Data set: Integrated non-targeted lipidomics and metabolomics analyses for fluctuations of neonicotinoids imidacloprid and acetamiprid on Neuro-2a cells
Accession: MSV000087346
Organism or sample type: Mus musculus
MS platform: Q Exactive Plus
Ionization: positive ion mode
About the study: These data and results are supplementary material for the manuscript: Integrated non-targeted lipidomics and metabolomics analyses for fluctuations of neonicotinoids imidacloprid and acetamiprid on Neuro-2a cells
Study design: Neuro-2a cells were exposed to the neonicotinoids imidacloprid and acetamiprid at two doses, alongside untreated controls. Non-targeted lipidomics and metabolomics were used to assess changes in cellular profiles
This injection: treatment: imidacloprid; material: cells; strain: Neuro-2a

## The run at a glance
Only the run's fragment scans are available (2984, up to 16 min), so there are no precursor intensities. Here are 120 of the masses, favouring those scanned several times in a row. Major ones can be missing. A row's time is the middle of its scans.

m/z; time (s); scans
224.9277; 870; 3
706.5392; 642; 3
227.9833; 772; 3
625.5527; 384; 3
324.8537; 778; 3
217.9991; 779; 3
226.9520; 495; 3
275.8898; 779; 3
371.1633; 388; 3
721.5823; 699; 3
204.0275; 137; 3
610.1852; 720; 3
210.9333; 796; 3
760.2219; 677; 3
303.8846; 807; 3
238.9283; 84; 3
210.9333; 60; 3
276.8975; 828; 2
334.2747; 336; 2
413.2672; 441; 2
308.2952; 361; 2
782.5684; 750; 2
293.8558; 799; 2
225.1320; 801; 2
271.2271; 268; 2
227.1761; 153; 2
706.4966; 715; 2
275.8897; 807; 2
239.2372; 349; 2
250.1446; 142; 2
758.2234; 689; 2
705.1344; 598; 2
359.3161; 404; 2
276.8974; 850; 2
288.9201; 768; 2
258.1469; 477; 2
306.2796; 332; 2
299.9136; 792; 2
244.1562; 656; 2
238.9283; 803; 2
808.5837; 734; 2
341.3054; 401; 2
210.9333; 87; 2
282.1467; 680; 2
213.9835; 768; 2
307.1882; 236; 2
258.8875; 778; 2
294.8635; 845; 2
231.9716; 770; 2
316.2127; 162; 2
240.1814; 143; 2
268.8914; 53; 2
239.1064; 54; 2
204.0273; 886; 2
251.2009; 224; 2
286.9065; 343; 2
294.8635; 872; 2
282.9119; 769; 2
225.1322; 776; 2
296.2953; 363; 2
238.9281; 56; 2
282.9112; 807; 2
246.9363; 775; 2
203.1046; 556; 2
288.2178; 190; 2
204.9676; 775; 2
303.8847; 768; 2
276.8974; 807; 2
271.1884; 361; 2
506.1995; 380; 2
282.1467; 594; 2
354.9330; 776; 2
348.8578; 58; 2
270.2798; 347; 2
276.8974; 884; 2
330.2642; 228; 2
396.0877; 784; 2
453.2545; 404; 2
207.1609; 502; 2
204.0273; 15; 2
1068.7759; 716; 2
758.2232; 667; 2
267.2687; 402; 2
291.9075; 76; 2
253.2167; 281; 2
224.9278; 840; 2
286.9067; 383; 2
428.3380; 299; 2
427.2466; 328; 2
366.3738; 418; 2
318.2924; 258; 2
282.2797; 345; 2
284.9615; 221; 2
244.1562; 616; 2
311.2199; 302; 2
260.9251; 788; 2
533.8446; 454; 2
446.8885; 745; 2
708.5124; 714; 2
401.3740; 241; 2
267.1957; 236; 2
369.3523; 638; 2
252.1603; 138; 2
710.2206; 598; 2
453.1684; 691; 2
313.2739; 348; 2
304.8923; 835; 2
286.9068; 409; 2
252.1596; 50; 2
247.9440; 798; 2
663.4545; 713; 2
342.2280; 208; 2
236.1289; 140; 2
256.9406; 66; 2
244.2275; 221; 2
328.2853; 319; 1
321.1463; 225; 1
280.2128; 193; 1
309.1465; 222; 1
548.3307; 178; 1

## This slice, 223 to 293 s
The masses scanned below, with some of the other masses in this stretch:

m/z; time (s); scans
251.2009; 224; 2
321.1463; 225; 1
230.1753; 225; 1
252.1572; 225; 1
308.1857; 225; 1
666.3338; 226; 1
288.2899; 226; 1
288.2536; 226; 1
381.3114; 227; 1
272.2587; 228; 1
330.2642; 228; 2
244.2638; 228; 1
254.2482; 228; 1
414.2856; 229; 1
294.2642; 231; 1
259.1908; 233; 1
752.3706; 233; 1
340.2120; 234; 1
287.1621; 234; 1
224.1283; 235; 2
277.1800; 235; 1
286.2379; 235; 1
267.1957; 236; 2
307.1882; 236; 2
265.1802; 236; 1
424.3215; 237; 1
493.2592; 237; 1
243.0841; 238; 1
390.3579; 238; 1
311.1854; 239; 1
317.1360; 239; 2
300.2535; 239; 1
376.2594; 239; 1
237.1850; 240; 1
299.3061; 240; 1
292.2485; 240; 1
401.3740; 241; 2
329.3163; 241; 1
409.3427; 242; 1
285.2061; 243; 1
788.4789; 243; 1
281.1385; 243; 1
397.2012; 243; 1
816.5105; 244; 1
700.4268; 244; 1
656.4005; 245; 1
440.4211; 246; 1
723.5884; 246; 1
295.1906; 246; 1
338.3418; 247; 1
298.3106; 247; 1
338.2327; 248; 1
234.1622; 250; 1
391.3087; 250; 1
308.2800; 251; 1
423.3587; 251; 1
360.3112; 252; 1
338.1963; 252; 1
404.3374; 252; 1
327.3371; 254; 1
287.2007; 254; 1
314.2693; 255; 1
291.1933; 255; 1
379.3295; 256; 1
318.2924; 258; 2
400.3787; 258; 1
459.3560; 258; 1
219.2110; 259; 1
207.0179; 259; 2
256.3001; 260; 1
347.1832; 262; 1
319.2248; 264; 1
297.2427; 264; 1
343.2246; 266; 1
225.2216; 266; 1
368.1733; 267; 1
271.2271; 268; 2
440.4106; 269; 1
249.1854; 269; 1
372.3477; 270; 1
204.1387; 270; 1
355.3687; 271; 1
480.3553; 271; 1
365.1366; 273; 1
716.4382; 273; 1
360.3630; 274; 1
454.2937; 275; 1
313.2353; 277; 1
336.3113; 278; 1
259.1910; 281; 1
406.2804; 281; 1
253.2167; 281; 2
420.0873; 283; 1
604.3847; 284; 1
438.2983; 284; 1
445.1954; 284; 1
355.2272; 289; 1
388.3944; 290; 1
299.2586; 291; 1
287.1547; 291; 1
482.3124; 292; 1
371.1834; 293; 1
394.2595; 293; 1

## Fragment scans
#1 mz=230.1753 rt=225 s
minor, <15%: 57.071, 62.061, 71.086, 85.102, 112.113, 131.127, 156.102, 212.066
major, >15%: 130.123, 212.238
Best structure, with high confidence: Icaridin, CCC(C)OC(=O)N1CCCCC1CCO (C12H23NO3, [M+H]+). (p = 1.00). Class: Piperidines.
Annotated peaks: 57.071 C4H9+ (piece *C(C)CC); 62.061 C2H8NO+; 71.086 C5H11+; 130.123 C7H16NO+ (piece *N1CCCCC1CCO); 156.102 C8H14NO2+ (piece *C(=O)N1CCCCC1CCO)
Ranked candidates for C12H23NO3 [M+H]+: Icaridin, CCC(C)OC(=O)N1CCCCC1CCO, p=1.00; something else, p=0.00

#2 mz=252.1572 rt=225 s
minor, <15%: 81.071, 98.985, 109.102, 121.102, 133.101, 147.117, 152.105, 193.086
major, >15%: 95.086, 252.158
Comes out with scan 1, and the two masses fit one molecule, C12H23NO3, as [M+H]+ there and [M+Na]+ here. Best structure, with high confidence: Icaridin, CCC(C)OC(=O)N1CCCCC1CCO (C12H23NO3, [M+Na]+). This ion alone may not settle the call. (p = 0.93).
Annotated peaks: 81.071 C6H9+; 95.086 C7H11+; 109.102 C8H13+; 121.102 C9H13+; 133.101 C10H13+; 147.117 C11H15+; 152.105 C7H15NNaO+; 252.158 C12H23NNaO3+ (precursor)

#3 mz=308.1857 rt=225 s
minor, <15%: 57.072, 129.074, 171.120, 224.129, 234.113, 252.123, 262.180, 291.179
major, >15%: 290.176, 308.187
Tentative composition C17H26NO4+. (p = 0.59).
Annotated peaks: 224.129 C12H18NO3+; 234.113 C13H16NO3+; 252.123 C13H18NO4+; 290.176 C17H24NO3+; 308.187 C17H26NO4+ (precursor)

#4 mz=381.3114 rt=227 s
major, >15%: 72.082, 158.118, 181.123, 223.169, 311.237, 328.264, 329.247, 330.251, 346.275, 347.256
Mass differences fit H2O + NH3 to 346.275. Fragments with one fitting formula: 72.082 C4H10N+. No confident formula. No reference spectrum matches.

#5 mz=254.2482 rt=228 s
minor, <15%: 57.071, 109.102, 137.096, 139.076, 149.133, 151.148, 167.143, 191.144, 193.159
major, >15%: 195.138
Ion formula C16H32NO+; adduct and structure open. This ion alone may not settle the call. Much of the strong signal is not assigned to this ion.

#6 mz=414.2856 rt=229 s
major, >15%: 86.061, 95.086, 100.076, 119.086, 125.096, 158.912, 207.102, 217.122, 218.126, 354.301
Tentative composition C22H40NO6+. (p = 0.55).
Annotated peaks: 95.086 C7H11+; 119.086 C9H11+; 125.096 C8H13O+; 207.102 C12H15O3+

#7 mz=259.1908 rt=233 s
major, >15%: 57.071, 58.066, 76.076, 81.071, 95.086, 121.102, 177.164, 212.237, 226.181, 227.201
Likely formula C14H26O4 ([M+H]+, ion C14H27O4+).

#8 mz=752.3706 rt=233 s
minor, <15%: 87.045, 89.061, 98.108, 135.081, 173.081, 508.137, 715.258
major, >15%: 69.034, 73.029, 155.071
Likely formula C34H54O17 ([M+NH4]+, ion C34H58NO17+). (p = 0.88).
Annotated peaks: 69.034 C4H5O+; 73.029 C3H5O2+; 87.045 C4H7O2+; 89.061 C4H9O2+; 135.081 C9H11O+; 155.071 C8H11O3+; 173.081 C8H13O4+
Ranked candidates for C34H54O17 [M+NH4]+: CCOC(=O)CC(C)OC(=O)CC(C)OC(=O)CC(C)OC(=O)CC(C)OC(=O)CC(C)OC(=O)CC(C)OC(=O)CC(C)OC(=O)CC(C)O (in silico), p=0.21; something else, p=0.79

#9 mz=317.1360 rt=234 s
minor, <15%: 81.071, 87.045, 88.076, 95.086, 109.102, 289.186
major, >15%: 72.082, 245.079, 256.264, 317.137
Tentative composition C16H22NaO5+.

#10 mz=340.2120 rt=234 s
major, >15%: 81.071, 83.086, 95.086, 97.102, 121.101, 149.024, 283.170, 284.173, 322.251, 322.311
Fragments with one fitting formula: 121.101 C9H13+, 97.102 C7H13+, 95.086 C7H11+, 83.086 C6H11+, 81.071 C6H9+. No confident formula. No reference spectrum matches.

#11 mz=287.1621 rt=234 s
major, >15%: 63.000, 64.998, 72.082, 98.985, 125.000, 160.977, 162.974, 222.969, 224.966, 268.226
Tentative composition C13H28KO4+. This ion alone may not settle the call. Much of the strong signal is not assigned to this ion.

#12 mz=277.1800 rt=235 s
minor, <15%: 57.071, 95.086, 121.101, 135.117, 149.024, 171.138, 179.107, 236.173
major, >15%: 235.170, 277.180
Likely formula C17H24O3 ([M+H]+, ion C17H25O3+). (p = 0.83).
Annotated peaks: 57.071 C4H9+; 149.024 C8H5O3+; 235.170 C15H23O2+; 277.180 C17H25O3+ (precursor)
Ranked candidates for C17H24O3 [M+H]+: (2,6-ditert-butyl-4-formylphenyl) acetate, CC(=O)Oc1c(C(C)(C)C)cc(C=O)cc1C(C)(C)C, p=0.17; (2,4-ditert-butyl-6-formylphenyl) acetate, CC(=O)Oc1c(C=O)cc(C(C)(C)C)cc1C(C)(C)C, p=0.03; something else, p=0.80

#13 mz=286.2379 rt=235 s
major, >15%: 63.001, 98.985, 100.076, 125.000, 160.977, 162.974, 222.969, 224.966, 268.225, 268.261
Tentative composition C16H32NO3+. Much of the strong signal is not assigned to this ion.

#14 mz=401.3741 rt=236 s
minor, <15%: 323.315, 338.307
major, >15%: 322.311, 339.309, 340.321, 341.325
Tentatively CCCCCCC(O)CCCCCCCCCCC(=O)NCCC[N+](C)(C)[O-] or a related isomer (C23H48N2O3, [M+H]+). (p = 0.68).
Annotated peaks: 322.311 C21H40NO+; 340.321 C21H42NO2+

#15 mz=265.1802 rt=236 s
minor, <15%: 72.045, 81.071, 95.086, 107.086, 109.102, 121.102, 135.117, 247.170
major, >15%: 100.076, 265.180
Tentative composition C16H25O3+. Much of the strong signal is not assigned to this ion.

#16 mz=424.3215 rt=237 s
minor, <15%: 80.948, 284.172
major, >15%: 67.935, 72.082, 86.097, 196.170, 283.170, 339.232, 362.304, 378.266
Fragments with one fitting formula: 86.097 C5H12N+, 72.082 C4H10N+. Commonly read as 86.097 (leucine or isoleucine immonium), though other structures fit. No confident formula. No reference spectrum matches.

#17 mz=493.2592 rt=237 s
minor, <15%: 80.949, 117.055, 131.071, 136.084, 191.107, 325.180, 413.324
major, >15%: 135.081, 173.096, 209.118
Likely formula C30H36O6 ([M+H]+, ion C30H37O6+). (p = 0.90). Class: Benzene and substituted derivatives.
Annotated peaks: 117.055 C5H9O3+; 131.071 C6H11O3+; 135.081 C9H11O+; 173.096 C12H13O+; 209.118 C12H17O3+; 325.180 C21H25O3+
Ranked candidates for C30H36O6 [M+H]+: C=C(C)c1ccc(OCC(O)COc2ccc(C(C)(C)c3ccc(OCC(O)CO)cc3)cc2)cc1 (in silico), p=0.18; something else, p=0.82

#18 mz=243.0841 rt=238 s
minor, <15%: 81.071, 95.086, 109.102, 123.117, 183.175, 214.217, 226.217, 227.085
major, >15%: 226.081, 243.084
Ranked ion formulas (unconfirmed): C15H15OS+, score 0.81; C9H16NaO6+, score 0.09. If C15H15OS+: peaks explained: 95.086 C7H11+, 81.071 C6H9+. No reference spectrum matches.

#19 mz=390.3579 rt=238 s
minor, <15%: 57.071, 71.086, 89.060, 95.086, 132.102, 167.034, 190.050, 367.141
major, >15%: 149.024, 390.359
Ion formula C22H48NO4+; adduct and structure open.

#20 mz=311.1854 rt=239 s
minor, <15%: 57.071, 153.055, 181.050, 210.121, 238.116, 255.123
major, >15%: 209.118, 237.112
Likely formula C17H26O5 ([M+H]+, ion C17H27O5+). (p = 0.82).
Annotated peaks: 57.071 C4H9+; 181.050 C9H9O4+; 209.118 C12H17O3+; 237.112 C13H17O4+; 255.123 C13H19O5+

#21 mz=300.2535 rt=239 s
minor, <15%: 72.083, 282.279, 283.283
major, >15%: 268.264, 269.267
Tentative composition C17H34NO3+.

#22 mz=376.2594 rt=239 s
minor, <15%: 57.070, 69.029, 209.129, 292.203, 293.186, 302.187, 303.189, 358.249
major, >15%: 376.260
Likely CC(C)(C)C(=O)Nc1cc(NC(=O)C(C)(C)C)cc(NC(=O)C(C)(C)C)c1 (C21H33N3O3, [M+H]+). (p = 0.76).
Annotated peaks: 57.070 C4H9+ (piece *C(C)(C)C); 209.129 C11H17N2O2+; 292.203 C16H26N3O2+ (piece *Nc1cc(NC(=O)C(C)(C)C)cc(NC(=O)C(C)(C)C)c1); 293.186 C16H25N2O3+; 302.187 C17H24N3O2+; 376.260 C21H34N3O3+ (precursor)
Ranked candidates for C21H33N3O3 [M+H]+: CC(C)(C)C(=O)Nc1cc(NC(=O)C(C)(C)C)cc(NC(=O)C(C)(C)C)c1, p=0.76; something else, p=0.24

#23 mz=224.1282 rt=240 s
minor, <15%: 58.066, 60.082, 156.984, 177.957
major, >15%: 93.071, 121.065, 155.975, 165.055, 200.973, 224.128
Tentative composition C12H18NO3+. (p = 0.76).
Annotated peaks: 58.066 C3H8N+; 60.082 C3H10N+; 93.071 C7H9+; 121.065 C8H9O+; 165.055 C9H9O3+; 224.128 C12H18NO3+ (precursor)

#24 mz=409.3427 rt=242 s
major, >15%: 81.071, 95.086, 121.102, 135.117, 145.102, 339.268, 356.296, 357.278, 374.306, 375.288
Tentative composition C24H45N2O3+. (p = 0.81).
Annotated peaks: 81.071 C6H9+; 95.086 C7H11+; 121.102 C9H13+; 135.117 C10H15+; 145.102 C11H13+; 356.296 C24H38NO+; 374.306 C24H40NO2+

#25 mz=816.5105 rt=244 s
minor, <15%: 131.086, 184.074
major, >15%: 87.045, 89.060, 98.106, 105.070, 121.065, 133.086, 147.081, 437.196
Fragments with one fitting formula: 133.086 C6H13O3+, 131.086 C10H11+, 121.065 C8H9O+, 105.070 C8H9+, 89.060 C4H9O2+, 87.045 C4H7O2+. Commonly read as 133.086 (polyethylene glycol unit), 89.060 (polyethylene glycol unit), though other structures fit. No confident formula. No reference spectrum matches.

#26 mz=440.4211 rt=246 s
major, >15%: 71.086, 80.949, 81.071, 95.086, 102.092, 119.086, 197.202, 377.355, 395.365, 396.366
Mass differences fit C2H7N to 395.365. Fragments with one fitting formula: 119.086 C9H11+, 102.092 C5H12NO+, 95.086 C7H11+, 81.071 C6H9+, 71.086 C5H11+. Ranked ion formulas (unconfirmed): C26H54N3O2+, score 0.39. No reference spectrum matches.

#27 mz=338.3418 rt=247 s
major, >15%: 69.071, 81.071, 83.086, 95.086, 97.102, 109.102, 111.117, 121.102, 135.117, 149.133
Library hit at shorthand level: FA 22:1 amide | C22H43NO | [M+H]+.
Annotated peaks: 69.071 C5H9+; 81.071 C6H9+; 83.086 C6H11+; 95.086 C7H11+; 97.102 C7H13+; 109.102 C8H13+; 111.117 C8H15+; 121.102 C9H13+; 135.117 C10H15+; 149.133 C11H17+

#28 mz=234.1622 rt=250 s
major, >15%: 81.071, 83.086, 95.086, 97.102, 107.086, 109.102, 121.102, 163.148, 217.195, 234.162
Fragments with one fitting formula: 163.148 C12H19+, 121.102 C9H13+, 109.102 C8H13+, 107.086 C8H11+, 97.102 C7H13+, 95.086 C7H11+, 83.086 C6H11+, 81.071 C6H9+. No confident formula. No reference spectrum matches.

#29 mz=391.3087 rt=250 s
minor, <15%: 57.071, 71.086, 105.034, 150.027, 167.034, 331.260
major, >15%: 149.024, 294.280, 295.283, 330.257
Fragments with one fitting formula: 71.086 C5H11+, 57.071 C4H9+. No confident formula. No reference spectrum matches.

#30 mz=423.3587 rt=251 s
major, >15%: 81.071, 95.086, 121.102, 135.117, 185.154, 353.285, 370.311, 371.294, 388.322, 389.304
Mass differences fit H2O + NH3 to 388.322. Fragments with one fitting formula: 135.117 C10H15+, 121.102 C9H13+, 95.086 C7H11+, 81.071 C6H9+. No confident formula. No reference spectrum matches.

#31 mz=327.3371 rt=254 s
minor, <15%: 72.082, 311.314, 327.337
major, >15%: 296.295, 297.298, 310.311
Likely formula C20H42N2O ([M+H]+, ion C20H43N2O+). (p = 0.99).
Annotated peaks: 296.295 C19H38NO+; 310.311 C20H40NO+; 327.337 C20H43N2O+ (precursor)
Ranked candidates for C20H42N2O [M+H]+: N-[3-(methylamino)propyl]hexadecanamide, CCCCCCCCCCCCCCCC(=O)NCCCNC, p=0.46; something else, p=0.54

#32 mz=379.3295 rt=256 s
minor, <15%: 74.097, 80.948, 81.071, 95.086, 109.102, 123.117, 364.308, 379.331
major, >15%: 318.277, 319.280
Fragments with one fitting formula: 109.102 C8H13+, 95.086 C7H11+, 74.097 C4H12N+. No confident formula. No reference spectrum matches.

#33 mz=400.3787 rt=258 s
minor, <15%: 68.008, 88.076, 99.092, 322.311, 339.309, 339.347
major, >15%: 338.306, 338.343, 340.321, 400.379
Ion formula C24H50NO3+; adduct and structure open. (p = 0.95).
Annotated peaks: 88.076 C4H10NO+; 322.311 C21H40NO+; 338.306 C21H40NO2+; 338.343 C22H44NO+; 340.321 C21H42NO2+; 400.379 C24H50NO3+ (precursor)
Ranked candidates for C24H50NO3 [M]+: tris(2-hydroxyethyl)-[(Z)-octadec-9-enyl]azanium, CCCCCCCCC=CCCCCCCCC[N+](CCO)(CCO)CCO, p=0.11; something else, p=0.89

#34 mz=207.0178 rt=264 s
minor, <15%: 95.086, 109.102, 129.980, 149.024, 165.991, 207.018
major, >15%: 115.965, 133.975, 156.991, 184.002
No confident formula. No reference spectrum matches.

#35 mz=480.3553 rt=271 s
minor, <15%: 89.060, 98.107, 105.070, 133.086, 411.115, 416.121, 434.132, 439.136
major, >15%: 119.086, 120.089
Fragments with one fitting formula: 119.086 C9H11+, 105.070 C8H9+. Ranked ion formulas (unconfirmed): C24H50NO8+, score 0.08. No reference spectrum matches.

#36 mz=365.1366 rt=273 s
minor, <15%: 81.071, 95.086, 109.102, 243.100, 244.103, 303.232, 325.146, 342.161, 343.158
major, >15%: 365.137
Likely formula C20H22O5 ([M+Na]+, ion C20H22NaO5+). (p = 0.77).
Annotated peaks: 81.071 C6H9+; 95.086 C7H11+; 109.102 C8H13+; 243.100 C13H16NaO3+; 325.146 C20H21O4+; 365.137 C20H22NaO5+ (precursor)

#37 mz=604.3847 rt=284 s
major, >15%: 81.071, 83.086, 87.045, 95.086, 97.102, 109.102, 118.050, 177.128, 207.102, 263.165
Tentative composition C34H54NO8+. (p = 0.86).
Annotated peaks: 81.071 C6H9+; 83.086 C6H11+; 87.045 C4H7O2+; 95.086 C7H11+; 97.102 C7H13+; 109.102 C8H13+; 177.128 C12H17O+; 207.102 C12H15O3+; 263.165 C16H23O3+

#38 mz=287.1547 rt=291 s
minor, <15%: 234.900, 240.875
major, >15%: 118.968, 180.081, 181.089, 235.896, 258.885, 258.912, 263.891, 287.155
Likely formula C20H18N2 ([M+H]+, ion C20H19N2+).

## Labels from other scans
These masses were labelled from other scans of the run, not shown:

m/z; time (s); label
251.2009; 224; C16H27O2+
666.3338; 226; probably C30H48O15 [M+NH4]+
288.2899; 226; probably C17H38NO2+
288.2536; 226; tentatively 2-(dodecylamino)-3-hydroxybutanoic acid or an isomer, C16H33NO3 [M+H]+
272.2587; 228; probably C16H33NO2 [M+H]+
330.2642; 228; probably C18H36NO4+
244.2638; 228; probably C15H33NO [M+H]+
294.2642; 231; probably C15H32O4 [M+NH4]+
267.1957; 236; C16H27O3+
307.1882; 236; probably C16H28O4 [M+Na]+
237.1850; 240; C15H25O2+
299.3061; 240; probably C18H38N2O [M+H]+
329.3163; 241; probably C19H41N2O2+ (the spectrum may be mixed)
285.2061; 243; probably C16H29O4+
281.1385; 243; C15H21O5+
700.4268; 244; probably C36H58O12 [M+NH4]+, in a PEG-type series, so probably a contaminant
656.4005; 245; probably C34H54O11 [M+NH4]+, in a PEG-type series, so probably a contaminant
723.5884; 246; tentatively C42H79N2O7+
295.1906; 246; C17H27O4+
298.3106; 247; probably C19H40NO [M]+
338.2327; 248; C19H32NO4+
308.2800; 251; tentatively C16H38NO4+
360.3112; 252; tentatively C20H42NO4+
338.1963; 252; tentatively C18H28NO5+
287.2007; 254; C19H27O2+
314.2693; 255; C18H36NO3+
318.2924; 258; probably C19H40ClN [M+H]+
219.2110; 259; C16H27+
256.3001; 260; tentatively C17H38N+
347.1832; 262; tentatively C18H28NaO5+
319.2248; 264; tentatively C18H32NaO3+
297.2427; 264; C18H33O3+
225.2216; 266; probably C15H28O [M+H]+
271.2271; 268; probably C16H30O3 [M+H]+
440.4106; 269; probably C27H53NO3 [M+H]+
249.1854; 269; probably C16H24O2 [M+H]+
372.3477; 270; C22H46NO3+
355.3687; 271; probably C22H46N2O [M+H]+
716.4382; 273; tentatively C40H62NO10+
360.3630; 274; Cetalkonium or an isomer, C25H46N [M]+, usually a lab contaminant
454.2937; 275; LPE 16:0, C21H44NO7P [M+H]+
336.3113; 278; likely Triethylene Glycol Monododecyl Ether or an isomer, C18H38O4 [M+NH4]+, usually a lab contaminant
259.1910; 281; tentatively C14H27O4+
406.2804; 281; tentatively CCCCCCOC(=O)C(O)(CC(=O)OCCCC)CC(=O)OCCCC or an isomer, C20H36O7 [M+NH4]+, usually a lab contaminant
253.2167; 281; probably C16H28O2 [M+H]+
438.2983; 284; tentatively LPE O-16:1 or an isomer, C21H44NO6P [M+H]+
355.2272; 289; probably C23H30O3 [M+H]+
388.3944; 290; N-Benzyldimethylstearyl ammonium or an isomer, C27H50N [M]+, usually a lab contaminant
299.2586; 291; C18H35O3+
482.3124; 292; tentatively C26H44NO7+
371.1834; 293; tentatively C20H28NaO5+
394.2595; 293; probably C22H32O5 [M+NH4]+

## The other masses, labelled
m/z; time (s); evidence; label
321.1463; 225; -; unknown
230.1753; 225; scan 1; Icaridin, C12H23NO3 [M+H]+
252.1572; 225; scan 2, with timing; probably [M+Na]+ of the molecule that gives 230.1753 (Icaridin)
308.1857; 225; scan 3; tentatively C17H26NO4+
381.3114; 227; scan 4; unknown
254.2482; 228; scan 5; probably C16H32NO+ (the spectrum may be mixed)
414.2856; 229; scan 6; tentatively C22H40NO6+
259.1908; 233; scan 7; probably C14H26O4 [M+H]+
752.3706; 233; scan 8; probably C34H54O17 [M+NH4]+
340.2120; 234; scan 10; unknown
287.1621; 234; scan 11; tentatively C13H28KO4+ (the spectrum may be mixed)
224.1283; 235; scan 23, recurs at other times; tentatively C12H18NO3+ (perhaps background, or a peak's tail)
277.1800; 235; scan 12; probably C17H24O3 [M+H]+
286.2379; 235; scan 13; tentatively C16H32NO3+ (the spectrum may be mixed)
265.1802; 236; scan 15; tentatively C16H25O3+ (the spectrum may be mixed)
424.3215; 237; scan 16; unknown
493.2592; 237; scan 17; probably C30H36O6 [M+H]+
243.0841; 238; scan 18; unknown
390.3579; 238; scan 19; probably C22H48NO4+
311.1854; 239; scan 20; probably C17H26O5 [M+H]+
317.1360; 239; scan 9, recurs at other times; tentatively C16H22NaO5+ (perhaps background, or a peak's tail)
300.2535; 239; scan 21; tentatively C17H34NO3+
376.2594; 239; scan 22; likely CC(C)(C)C(=O)Nc1cc(NC(=O)C(C)(C)C)cc(NC(=O)C(C)(C)C)c1, C21H33N3O3 [M+H]+, usually a lab contaminant
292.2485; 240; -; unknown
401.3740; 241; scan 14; tentatively CCCCCCC(O)CCCCCCCCCCC(=O)NCCC[N+](C)(C)[O-] or an isomer, C23H48N2O3 [M+H]+
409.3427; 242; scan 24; tentatively C24H45N2O3+
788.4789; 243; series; probably an ethoxylated polymer, in a series with steps of C2H4O
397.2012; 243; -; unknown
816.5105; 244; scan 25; unknown
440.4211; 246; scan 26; unknown
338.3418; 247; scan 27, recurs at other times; putatively FA 22:1 amide, C22H43NO [M+H]+, usually a lab contaminant (perhaps background, or a peak's tail)
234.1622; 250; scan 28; unknown
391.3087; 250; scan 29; unknown
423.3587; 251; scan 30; unknown
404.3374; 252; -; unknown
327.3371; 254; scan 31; probably C20H42N2O [M+H]+
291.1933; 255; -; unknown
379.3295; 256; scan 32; unknown
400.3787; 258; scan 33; C24H50NO3+
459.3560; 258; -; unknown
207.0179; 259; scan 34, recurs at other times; unknown (perhaps background, or a peak's tail)
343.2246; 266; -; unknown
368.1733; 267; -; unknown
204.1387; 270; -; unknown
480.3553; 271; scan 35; unknown
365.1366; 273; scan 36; probably C20H22O5 [M+Na]+
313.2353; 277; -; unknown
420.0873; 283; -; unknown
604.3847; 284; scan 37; tentatively C34H54NO8+
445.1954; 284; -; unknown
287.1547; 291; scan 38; probably C20H18N2 [M+H]+

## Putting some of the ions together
- At 225 s, 2 masses probably come from one molecule, Icaridin (C12H23NO3): 230.1753 [M+H]+ and 252.1572 [M+Na]+.